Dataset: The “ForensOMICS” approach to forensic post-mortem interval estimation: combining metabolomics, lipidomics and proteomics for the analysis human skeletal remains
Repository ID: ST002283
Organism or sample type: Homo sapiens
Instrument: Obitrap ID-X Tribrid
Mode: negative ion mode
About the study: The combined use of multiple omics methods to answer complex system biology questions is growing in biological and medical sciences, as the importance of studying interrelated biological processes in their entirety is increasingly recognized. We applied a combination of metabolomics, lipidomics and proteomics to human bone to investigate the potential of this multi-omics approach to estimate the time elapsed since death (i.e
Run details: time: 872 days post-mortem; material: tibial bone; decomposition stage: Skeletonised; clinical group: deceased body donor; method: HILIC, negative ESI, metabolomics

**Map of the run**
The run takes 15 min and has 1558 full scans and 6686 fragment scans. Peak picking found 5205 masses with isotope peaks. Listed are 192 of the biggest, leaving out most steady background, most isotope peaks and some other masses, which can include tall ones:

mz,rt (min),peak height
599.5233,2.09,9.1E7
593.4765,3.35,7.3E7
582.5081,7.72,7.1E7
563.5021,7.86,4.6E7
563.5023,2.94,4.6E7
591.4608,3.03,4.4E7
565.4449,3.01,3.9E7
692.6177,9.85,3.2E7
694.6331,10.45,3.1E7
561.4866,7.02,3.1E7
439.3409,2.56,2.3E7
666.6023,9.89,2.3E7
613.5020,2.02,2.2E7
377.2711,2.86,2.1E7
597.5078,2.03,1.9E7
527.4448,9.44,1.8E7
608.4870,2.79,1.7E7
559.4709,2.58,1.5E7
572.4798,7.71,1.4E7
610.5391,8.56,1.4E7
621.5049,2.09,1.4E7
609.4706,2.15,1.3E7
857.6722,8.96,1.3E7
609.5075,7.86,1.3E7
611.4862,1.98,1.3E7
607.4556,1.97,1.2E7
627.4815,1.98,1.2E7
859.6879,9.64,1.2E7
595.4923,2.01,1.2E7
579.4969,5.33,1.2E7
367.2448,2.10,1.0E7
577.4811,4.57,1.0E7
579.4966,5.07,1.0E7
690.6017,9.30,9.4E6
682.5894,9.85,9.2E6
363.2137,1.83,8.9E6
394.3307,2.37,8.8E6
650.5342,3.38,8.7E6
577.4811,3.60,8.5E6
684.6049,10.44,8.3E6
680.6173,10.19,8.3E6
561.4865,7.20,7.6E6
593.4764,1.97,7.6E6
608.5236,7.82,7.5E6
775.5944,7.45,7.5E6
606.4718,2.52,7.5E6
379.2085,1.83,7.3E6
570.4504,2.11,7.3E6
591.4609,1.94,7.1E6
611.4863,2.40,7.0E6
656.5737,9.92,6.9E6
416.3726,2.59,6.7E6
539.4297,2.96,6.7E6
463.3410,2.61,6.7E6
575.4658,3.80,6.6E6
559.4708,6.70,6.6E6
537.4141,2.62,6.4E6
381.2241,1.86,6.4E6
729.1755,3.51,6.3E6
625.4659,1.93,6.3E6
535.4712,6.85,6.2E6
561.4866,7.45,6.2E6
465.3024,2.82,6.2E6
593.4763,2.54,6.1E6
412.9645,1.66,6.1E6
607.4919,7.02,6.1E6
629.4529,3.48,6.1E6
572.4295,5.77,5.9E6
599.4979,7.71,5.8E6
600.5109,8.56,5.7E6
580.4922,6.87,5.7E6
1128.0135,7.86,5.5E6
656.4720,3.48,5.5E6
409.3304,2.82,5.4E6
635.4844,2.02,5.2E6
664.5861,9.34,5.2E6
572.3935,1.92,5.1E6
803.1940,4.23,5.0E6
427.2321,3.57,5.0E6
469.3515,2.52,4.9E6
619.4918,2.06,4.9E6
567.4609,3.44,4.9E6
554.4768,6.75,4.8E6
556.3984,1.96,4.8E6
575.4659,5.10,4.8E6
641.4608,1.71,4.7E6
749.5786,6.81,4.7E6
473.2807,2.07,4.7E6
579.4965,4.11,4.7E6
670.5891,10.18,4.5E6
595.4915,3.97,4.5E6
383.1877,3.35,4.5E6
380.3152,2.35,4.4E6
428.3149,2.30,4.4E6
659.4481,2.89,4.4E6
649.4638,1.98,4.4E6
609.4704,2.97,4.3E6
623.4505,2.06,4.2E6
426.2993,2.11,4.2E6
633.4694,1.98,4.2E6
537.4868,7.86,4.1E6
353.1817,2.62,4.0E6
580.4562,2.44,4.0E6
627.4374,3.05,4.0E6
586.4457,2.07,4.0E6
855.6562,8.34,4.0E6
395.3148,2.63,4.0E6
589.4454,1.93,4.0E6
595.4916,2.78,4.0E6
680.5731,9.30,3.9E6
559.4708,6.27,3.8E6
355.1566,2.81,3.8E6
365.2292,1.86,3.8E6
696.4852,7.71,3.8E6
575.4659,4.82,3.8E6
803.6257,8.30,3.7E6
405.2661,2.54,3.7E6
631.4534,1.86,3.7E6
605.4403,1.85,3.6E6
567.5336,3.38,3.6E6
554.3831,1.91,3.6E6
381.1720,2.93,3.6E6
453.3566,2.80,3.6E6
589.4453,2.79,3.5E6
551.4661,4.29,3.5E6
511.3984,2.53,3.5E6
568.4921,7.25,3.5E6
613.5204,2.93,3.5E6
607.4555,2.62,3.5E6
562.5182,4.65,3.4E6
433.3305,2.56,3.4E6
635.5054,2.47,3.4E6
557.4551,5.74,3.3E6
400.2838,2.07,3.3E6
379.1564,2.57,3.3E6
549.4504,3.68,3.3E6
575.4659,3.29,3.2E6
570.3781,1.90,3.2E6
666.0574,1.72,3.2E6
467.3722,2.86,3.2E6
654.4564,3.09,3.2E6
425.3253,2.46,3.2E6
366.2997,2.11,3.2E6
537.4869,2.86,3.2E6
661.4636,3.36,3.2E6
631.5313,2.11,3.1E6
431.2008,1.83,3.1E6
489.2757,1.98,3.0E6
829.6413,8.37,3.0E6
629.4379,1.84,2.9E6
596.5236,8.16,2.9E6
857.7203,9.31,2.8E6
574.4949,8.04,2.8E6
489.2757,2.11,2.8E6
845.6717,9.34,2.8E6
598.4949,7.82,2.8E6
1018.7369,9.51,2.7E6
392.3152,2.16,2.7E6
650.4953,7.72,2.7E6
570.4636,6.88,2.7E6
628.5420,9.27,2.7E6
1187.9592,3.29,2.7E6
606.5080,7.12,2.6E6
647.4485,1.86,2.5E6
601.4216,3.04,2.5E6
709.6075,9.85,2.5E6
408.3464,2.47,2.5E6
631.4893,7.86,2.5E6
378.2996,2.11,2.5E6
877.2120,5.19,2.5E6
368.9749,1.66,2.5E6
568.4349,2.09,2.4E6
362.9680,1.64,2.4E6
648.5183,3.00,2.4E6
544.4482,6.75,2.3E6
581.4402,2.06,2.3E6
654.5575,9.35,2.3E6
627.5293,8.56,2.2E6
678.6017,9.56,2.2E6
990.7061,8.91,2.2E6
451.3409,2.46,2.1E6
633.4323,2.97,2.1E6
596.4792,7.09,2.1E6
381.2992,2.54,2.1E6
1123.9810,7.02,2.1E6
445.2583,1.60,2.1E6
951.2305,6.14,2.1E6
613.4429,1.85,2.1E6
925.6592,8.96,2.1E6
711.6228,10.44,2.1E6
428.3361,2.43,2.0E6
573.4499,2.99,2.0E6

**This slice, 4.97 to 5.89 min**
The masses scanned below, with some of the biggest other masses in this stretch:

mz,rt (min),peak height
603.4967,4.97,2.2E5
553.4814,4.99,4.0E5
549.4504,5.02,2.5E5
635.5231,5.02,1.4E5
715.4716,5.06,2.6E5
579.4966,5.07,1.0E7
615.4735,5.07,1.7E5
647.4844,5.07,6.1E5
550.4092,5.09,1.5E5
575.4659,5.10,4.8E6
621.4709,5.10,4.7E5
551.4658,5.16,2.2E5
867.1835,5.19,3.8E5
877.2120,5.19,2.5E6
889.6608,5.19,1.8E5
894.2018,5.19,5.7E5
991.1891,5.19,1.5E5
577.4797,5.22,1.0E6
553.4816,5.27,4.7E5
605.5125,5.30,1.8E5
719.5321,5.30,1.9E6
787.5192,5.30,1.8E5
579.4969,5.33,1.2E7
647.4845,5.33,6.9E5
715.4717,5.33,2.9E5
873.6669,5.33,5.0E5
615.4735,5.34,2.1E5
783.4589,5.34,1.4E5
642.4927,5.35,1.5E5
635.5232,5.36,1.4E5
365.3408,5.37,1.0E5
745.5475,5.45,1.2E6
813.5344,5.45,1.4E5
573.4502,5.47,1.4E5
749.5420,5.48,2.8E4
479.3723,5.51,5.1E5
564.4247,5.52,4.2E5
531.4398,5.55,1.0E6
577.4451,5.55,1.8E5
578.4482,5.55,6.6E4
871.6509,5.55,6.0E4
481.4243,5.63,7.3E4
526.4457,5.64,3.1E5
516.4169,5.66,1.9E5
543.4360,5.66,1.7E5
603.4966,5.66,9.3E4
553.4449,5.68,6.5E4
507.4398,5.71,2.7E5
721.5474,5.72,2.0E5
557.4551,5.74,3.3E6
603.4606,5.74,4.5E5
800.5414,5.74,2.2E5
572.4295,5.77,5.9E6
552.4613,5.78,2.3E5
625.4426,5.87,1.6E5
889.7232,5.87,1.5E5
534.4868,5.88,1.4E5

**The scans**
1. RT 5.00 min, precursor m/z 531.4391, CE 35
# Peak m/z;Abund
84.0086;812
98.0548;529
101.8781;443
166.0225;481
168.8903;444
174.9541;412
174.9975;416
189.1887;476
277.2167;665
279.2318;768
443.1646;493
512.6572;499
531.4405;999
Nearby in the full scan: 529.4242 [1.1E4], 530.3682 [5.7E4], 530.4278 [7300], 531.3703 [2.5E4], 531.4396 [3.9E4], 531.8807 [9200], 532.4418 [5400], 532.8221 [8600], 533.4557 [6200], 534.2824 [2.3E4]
Ion formula probably C34H59O4-. A better scan would help confirm this. Some main peaks are unassigned, so the spectrum may be mixed.

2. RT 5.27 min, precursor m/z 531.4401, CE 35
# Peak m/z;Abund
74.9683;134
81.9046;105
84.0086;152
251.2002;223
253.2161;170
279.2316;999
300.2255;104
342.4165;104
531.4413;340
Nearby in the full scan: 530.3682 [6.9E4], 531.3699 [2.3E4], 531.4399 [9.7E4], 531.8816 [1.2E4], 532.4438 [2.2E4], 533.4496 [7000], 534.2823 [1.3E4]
Ion formula C34H59O4-; adduct and structure open. Confidence 1.00. Class: Fatty Acyls.
Peak assignments:
- 531.4413 C34H59O4- (precursor)
- 279.2316 C18H31O2-
- 253.2161 C16H29O2-
- 251.2002 C16H27O2-

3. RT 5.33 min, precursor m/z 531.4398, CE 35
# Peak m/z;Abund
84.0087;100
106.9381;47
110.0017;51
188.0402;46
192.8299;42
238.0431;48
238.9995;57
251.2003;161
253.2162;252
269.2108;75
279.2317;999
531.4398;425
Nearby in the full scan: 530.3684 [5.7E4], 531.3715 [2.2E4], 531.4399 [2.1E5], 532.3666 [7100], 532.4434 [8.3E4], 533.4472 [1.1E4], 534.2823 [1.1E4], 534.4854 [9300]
Likely formula C34H60O4 ([M-H]-, ion C34H59O4-). Confidence 0.97. Class: Fatty Acyls.
Peak assignments:
- 531.4398 C34H59O4- (precursor)
- 279.2317 C18H31O2-
- 269.2108 C16H29O3-
- 253.2162 C16H29O2-
- 251.2003 C16H27O2-
Candidates for C34H60O4 [M-H]-, with the chance of each:
- 8-[(9Z,12Z)-hexadeca-9,12-dienoyl]oxyoctadec-9-enoic acid, CCCC=CCC=CCCCCCCCC(=O)OC(C=CCCCCCCCC)CCCCCCC(=O)O: 12%
- FAHFA 18:2/16:1, CCCCCC=CCC=CCCCCCCCC(=O)OC(C=CCCCCCC)CCCCCCC(=O)O: 4%
- something else: 84%

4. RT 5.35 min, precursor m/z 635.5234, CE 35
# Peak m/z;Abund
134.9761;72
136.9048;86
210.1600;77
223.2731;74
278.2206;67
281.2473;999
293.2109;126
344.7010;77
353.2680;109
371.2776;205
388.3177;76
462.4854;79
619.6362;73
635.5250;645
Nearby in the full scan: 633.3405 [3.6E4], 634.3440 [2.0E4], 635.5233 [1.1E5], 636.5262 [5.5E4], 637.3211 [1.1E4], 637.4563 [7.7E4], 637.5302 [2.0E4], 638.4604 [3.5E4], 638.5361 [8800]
Ion formula probably C39H71O6-. Confidence 0.89.
Peak assignments:
- 635.5250 C39H71O6- (precursor)
- 371.2776 C21H39O5-
- 353.2680 C21H37O4-
- 293.2109 C18H29O3-
- 281.2473 C18H33O2-
Candidates, with the chance of each:
- Polyoxyethylene dioleate, CCCCCCCCC=CCCCCCCCC(=O)OCCOC(=O)CCCCCCCC=CCCCCCCCC as [M+HCOO]-: 29%
- CCCCCCCCC=CCCCCCCCC(=O)OC(O)(OC(=O)CCCCCCCC=CCCCCCCCC)C(C)O as [M-H]-: 6%
- something else: 65%

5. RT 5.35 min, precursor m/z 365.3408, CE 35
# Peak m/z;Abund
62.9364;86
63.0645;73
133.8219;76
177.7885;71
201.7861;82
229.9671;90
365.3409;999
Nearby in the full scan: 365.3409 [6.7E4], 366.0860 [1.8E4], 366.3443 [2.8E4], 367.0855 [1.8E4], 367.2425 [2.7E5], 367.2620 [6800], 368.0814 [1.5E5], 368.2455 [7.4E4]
Ion formula probably C24H45O2-. Another ion of the same compound would help confirm this.

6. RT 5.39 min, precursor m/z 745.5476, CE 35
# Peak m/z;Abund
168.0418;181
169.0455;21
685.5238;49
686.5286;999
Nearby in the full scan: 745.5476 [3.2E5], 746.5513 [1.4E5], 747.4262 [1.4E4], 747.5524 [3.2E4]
[M+HCOO]- of SM 34:2;O2, C39H77N2O6P. A better scan would help confirm this. Confidence 0.90.
Peak assignments:
- 685.5238 C38H74N2O6P-
- 168.0418 C4H11NO4P-

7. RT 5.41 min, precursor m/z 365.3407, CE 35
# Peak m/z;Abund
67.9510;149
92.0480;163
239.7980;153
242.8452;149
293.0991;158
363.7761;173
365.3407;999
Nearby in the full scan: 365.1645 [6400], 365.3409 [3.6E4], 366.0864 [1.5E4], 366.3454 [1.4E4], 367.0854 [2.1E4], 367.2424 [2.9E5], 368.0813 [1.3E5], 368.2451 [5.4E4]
Ion formula probably C24H45O2-. Another ion of the same compound would help confirm this.

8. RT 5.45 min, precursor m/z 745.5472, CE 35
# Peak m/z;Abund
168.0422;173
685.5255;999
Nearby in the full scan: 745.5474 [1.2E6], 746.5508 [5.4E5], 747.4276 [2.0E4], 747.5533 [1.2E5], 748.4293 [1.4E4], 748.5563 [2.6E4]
[M+HCOO]- of SM 34:2;O2, C39H77N2O6P. Confidence 0.95.
Peak assignments:
- 685.5255 C38H74N2O6P-
- 168.0422 C4H11NO4P-

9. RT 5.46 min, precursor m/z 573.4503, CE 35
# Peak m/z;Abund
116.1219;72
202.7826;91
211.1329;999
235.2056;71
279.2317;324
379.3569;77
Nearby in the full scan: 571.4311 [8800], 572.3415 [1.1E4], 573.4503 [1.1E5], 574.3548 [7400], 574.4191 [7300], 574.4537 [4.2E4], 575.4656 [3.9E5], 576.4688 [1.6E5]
Ion formula probably C34H62NaO5-. Another ion of the same compound would help confirm this. Confidence 0.83.
Peak assignments:
- 211.1329 C12H19O3-

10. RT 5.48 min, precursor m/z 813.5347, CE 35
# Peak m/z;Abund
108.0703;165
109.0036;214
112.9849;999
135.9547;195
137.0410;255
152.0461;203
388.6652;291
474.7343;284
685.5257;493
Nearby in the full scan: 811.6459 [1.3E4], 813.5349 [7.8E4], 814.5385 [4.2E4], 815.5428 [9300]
Elutes with scan 6, and the two masses fit one molecule, C39H77N2O6P, as [M+HCOO]- there and [M+HCOO+HCOONa]- here. So this ion is probably C41H79N2NaO10P-.
Peak assignments:
- 112.9849 C2H2NaO4-
- 109.0036 C4HN2O2-

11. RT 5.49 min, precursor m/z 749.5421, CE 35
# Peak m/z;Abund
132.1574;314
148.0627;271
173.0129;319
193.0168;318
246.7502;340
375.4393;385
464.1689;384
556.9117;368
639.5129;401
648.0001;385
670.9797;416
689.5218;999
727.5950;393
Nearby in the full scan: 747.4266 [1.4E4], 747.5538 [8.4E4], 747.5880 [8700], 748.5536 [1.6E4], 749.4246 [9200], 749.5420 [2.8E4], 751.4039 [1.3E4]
Ion formula probably C39H78N2O9P-. A better scan would help confirm this. Some main peaks are unassigned, so the spectrum may be mixed.

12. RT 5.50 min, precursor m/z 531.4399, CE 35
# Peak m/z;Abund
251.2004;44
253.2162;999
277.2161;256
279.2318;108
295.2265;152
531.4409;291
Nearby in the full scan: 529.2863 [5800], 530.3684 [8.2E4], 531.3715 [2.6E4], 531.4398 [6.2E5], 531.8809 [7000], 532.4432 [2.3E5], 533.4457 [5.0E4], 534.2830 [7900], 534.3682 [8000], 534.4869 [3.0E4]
Ion formula C34H59O4-; adduct and structure open. Confidence 1.00. Class: Fatty Acyls.
Peak assignments:
- 531.4409 C34H59O4- (precursor)
- 295.2265 C18H31O3-
- 279.2318 C18H31O2-
- 277.2161 C18H29O2-
- 253.2162 C16H29O2-
- 251.2004 C16H27O2-

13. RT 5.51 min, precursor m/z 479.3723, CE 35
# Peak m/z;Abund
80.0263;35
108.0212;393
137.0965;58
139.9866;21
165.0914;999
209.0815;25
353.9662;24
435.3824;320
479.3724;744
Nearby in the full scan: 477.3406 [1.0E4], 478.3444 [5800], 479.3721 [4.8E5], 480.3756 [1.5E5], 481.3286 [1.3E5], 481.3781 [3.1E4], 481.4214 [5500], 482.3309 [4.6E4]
Likely formula C29H52O5 ([M-H]-, ion C29H51O5-). Confidence 0.99.
Peak assignments:
- 479.3724 C29H51O5- (precursor)
- 435.3824 C28H51O3-
- 165.0914 C10H13O2-
- 137.0965 C9H13O-

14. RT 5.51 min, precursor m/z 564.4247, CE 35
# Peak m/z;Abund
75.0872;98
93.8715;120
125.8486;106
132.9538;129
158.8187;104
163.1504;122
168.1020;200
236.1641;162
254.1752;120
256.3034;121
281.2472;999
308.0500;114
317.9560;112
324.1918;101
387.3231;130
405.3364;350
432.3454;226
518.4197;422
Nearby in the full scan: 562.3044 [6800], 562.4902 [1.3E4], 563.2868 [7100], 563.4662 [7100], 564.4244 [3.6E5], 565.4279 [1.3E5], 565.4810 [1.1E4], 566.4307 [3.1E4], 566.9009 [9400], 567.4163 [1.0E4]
Losses from the precursor: CH2O2 to 518.4197. Tentative formulas, best first: C33H58NO6- 0.68. Under C33H58NO6-: peaks explained: 518.4197 C32H56NO4-, 432.3454 C27H46NO3-, 405.3364 C26H45O3-, 387.3231 C26H43O2-, 281.2472 C18H33O2-, 254.1752 C14H24NO3-, 236.1641 C14H22NO2-, 168.1020 C9H14NO2-. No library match.

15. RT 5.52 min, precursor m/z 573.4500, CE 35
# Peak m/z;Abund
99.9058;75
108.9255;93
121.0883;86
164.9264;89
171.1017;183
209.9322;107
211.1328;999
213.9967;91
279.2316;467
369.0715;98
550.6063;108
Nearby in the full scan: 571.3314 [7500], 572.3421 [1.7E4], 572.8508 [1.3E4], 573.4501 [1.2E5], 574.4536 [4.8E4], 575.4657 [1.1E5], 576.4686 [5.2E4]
Ion formula probably C34H62NaO5-. Another ion of the same compound would help confirm this. Confidence 0.85.
Peak assignments:
- 171.1017 C9H15O3-

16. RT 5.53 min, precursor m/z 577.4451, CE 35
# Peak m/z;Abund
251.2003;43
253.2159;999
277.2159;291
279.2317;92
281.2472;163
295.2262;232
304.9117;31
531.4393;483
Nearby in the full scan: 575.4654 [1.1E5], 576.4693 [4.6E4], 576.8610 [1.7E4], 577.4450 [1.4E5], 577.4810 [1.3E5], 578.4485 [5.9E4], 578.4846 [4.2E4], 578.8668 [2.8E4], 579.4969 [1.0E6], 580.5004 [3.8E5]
Ion formula C35H61O6-; adduct and structure open. Confidence 0.98. Class: Fatty Acyls.
Peak assignments:
- 531.4393 C34H59O4-
- 295.2262 C18H31O3-
- 281.2472 C18H33O2-
- 279.2317 C18H31O2-
- 277.2159 C18H29O2-
- 253.2159 C16H29O2-
- 251.2003 C16H27O2-

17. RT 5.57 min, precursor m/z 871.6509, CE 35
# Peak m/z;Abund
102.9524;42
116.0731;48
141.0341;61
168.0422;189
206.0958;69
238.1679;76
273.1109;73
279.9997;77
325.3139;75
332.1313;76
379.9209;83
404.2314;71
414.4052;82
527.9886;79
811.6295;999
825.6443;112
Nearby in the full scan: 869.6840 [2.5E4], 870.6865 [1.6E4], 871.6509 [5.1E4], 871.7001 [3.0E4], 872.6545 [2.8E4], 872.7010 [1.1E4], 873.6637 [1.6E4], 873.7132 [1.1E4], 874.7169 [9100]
Losses from the precursor: CH2O2 to 825.6443, C2H4O2 to 811.6295. No confident formula. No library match.

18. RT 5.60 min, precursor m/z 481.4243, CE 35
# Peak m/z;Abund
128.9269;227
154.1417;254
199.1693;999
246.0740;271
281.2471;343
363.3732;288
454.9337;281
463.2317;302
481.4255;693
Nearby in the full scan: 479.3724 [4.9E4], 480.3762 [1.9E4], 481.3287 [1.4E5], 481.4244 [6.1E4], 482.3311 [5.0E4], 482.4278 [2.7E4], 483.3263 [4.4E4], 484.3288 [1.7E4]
Ion formula probably C30H57O4-. The spectrum may be mixed.

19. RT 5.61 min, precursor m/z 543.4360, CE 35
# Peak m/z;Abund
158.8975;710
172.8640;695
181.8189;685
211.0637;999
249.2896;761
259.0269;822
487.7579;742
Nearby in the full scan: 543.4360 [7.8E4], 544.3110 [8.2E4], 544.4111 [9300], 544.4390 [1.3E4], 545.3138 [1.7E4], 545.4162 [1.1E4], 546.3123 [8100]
Ion formula probably C35H59O4-. Another ion of the same compound would help confirm this. Some main peaks are unassigned, so the spectrum may be mixed.

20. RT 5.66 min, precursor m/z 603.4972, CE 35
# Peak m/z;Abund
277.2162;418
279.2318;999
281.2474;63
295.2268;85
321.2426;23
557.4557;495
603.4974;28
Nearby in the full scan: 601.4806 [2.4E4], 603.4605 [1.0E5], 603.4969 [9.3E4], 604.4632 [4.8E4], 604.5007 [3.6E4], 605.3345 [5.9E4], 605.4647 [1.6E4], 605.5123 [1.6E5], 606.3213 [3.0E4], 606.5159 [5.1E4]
Losses from the precursor: C2H6O to 557.4557. Tentative formulas, best first: C38H67O5- 0.85. Under C38H67O5-: fragments: 557.4557 C36H61O4-, 295.2268 C18H31O3-, 281.2474 C18H33O2-, 279.2318 C18H31O2-, 277.2162 C18H29O2-. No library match. The spectrum may be mixed.

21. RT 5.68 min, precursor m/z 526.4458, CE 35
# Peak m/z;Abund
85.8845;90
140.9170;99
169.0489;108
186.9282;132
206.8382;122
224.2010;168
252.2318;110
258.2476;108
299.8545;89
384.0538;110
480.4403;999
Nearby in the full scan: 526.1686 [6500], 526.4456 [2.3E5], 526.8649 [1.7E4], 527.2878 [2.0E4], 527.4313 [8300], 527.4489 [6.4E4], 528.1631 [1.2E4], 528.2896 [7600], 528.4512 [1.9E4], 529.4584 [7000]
Ion formula probably C31H60NO5-. Confidence 0.79.
Peak assignments:
- 480.4403 C30H58NO3-
- 252.2318 C16H30NO-
- 224.2010 C14H26NO-
- 169.0489 C8H9O4-

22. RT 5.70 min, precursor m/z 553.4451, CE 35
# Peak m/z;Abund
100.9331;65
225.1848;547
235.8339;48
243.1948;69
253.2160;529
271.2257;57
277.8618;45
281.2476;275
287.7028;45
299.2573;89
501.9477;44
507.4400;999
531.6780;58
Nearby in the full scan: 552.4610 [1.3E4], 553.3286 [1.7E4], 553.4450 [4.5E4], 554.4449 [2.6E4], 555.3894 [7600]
Ion formula C33H61O6-; adduct and structure open. Confidence 1.00. Class: Fatty Acyls.
Peak assignments:
- 507.4400 C32H59O4-
- 299.2573 C18H35O3-
- 281.2476 C18H33O2-
- 271.2257 C16H31O3-
- 253.2160 C16H29O2-
- 243.1948 C14H27O3-
- 225.1848 C14H25O2-

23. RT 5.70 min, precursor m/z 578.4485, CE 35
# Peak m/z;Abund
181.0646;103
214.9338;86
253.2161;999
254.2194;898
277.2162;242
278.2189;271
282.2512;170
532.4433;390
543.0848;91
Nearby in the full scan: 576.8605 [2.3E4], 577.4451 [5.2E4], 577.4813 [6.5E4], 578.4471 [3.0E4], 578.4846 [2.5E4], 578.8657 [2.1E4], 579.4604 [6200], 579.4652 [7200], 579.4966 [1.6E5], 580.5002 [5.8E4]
Ion formula C35H61O6-; adduct and structure open. Confidence 0.94. Class: Fatty Acyls. The selected precursor is its M+1 isotope peak. The spectrum may be mixed.

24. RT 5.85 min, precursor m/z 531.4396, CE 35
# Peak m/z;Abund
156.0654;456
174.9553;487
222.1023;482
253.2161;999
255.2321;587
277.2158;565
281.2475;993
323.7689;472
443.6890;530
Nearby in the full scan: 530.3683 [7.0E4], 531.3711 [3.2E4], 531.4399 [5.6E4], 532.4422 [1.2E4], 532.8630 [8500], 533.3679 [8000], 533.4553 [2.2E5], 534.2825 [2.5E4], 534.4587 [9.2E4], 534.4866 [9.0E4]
Likely formula C34H60O4 ([M-H]-, ion C34H59O4-). Confidence 0.91. Class: Fatty Acyls. A better scan would help confirm this.
Peak assignments:
- 281.2475 C18H33O2-
- 277.2158 C18H29O2-
- 255.2321 C16H31O2-
- 253.2161 C16H29O2-
Candidates for C34H60O4 [M-H]-, with the chance of each:
- FAHFA 16:1/18:2, CCCCCC=CCC=CC(CCCCCCC(=O)O)OC(=O)CCCCCCCC=CCCCCCC: 14%
- CCC=CCC=CCC=CCCCCCCCC(=O)OC(CCCCCCC)CCCCCCCC(=O)O: 6%
- CCC=CCC=CCC=CCCCCCCCC(=O)OC(CCCCCCCC)CCCCCCC(=O)O: 5%
- CCC=CCC=CCC=CCCCCCCCC(=O)OC(CCCCCCCCC)CCCCCC(=O)O: 4%
- something else: 71%

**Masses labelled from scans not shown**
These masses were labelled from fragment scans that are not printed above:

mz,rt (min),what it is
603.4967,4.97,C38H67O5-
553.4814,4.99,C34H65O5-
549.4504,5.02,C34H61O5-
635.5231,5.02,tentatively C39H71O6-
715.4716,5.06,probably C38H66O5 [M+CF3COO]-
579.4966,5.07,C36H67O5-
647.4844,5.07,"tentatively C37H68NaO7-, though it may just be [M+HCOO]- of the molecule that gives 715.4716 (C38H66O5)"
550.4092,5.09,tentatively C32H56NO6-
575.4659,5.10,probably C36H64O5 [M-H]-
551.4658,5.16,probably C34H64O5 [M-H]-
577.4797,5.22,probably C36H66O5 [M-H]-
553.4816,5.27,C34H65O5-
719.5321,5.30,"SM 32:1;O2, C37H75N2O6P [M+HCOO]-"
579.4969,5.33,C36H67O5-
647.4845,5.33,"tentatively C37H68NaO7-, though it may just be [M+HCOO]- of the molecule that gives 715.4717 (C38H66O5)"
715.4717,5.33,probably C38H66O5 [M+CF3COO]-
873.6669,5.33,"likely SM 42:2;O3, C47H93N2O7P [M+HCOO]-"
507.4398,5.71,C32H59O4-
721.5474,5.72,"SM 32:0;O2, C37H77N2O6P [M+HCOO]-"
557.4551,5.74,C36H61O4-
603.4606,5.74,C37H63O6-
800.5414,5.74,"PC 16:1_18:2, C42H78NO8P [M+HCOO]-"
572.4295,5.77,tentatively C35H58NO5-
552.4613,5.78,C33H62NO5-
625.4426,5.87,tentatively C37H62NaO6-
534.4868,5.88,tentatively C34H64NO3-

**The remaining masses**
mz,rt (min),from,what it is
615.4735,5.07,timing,probably [M+Cl]- of the molecule that gives 579.4966 (C36H68O5)
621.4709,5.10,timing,probably [M+HCOO]- of the molecule that gives 575.4659 (C36H64O5)
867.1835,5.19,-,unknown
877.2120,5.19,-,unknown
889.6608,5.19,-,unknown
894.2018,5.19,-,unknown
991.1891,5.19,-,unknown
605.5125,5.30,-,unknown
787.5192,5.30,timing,probably [M+HCOO+HCOONa]- of the molecule that gives 719.5321 (SM 32:1;O2)
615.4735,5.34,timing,probably [M+Cl]- of the molecule that gives 579.4969 (C36H68O5)
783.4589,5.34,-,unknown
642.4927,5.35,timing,probably [M+NO3]- of the molecule that gives 579.4969 (C36H68O5)
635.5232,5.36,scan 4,tentatively C39H71O6-
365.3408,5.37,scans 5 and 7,tentatively C24H45O2-
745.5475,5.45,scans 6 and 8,"likely SM 34:2;O2, C39H77N2O6P [M+HCOO]-"
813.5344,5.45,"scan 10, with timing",probably [M+HCOO+HCOONa]- of the molecule that gives 745.5475 (likely SM 34:2;O2)
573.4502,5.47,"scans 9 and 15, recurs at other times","tentatively C34H62NaO5- (perhaps background, or a peak's tail)"
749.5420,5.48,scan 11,tentatively C39H78N2O9P- (the spectrum may be mixed)
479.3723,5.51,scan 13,probably C29H52O5 [M-H]-
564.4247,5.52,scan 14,unknown
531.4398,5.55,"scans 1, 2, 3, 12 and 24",probably C34H60O4 [M-H]-
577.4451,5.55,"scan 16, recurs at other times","C35H61O6- (perhaps background, or a peak's tail)"
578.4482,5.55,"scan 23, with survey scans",probably an isotope peak of 577.4451
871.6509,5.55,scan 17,unknown
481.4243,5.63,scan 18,tentatively C30H57O4- (the spectrum may be mixed)
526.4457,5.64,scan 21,"tentatively C31H60NO5-, which with 516.4169 fits [M+HCOO]- of C30H59NO3"
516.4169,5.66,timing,probably [M+Cl]- of the molecule that gives 526.4457 (tentatively C30H59NO3)
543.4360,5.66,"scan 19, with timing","tentatively C35H59O4- (the spectrum may be mixed), though it may just be [M+NO3]- of the molecule that gives 526.4457 (tentatively C30H59NO3)"
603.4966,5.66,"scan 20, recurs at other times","unknown (perhaps background, or a peak's tail)"
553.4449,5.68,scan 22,C33H61O6-
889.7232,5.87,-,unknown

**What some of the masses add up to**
- At 5.07 min, 2 masses probably come from one molecule, C36H68O5: 579.4966 [M-H]- and 615.4735 [M+Cl]-.
- At 5.10 min, 2 masses probably come from one molecule, C36H64O5: 575.4659 [M-H]- and 621.4709 [M+HCOO]-.
- At 5.30 min, 2 masses probably come from one molecule, SM 32:1;O2 (C37H75N2O6P): 719.5321 [M+HCOO]- and 787.5192 [M+HCOO+HCOONa]-.
- At 5.33 min, 3 masses probably come from one molecule, C36H68O5: 579.4969 [M-H]-, 615.4735 [M+Cl]- and 642.4927 [M+NO3]-.
- At 5.45 min, 2 masses probably come from one molecule, likely SM 34:2;O2 (C39H77N2O6P): 745.5475 [M+HCOO]- and 813.5344 [M+HCOO+HCOONa]-.
- At 5.64 min, 2 masses probably come from one molecule, C30H59NO3: 526.4457 [M+HCOO]- and 516.4169 [M+Cl]-.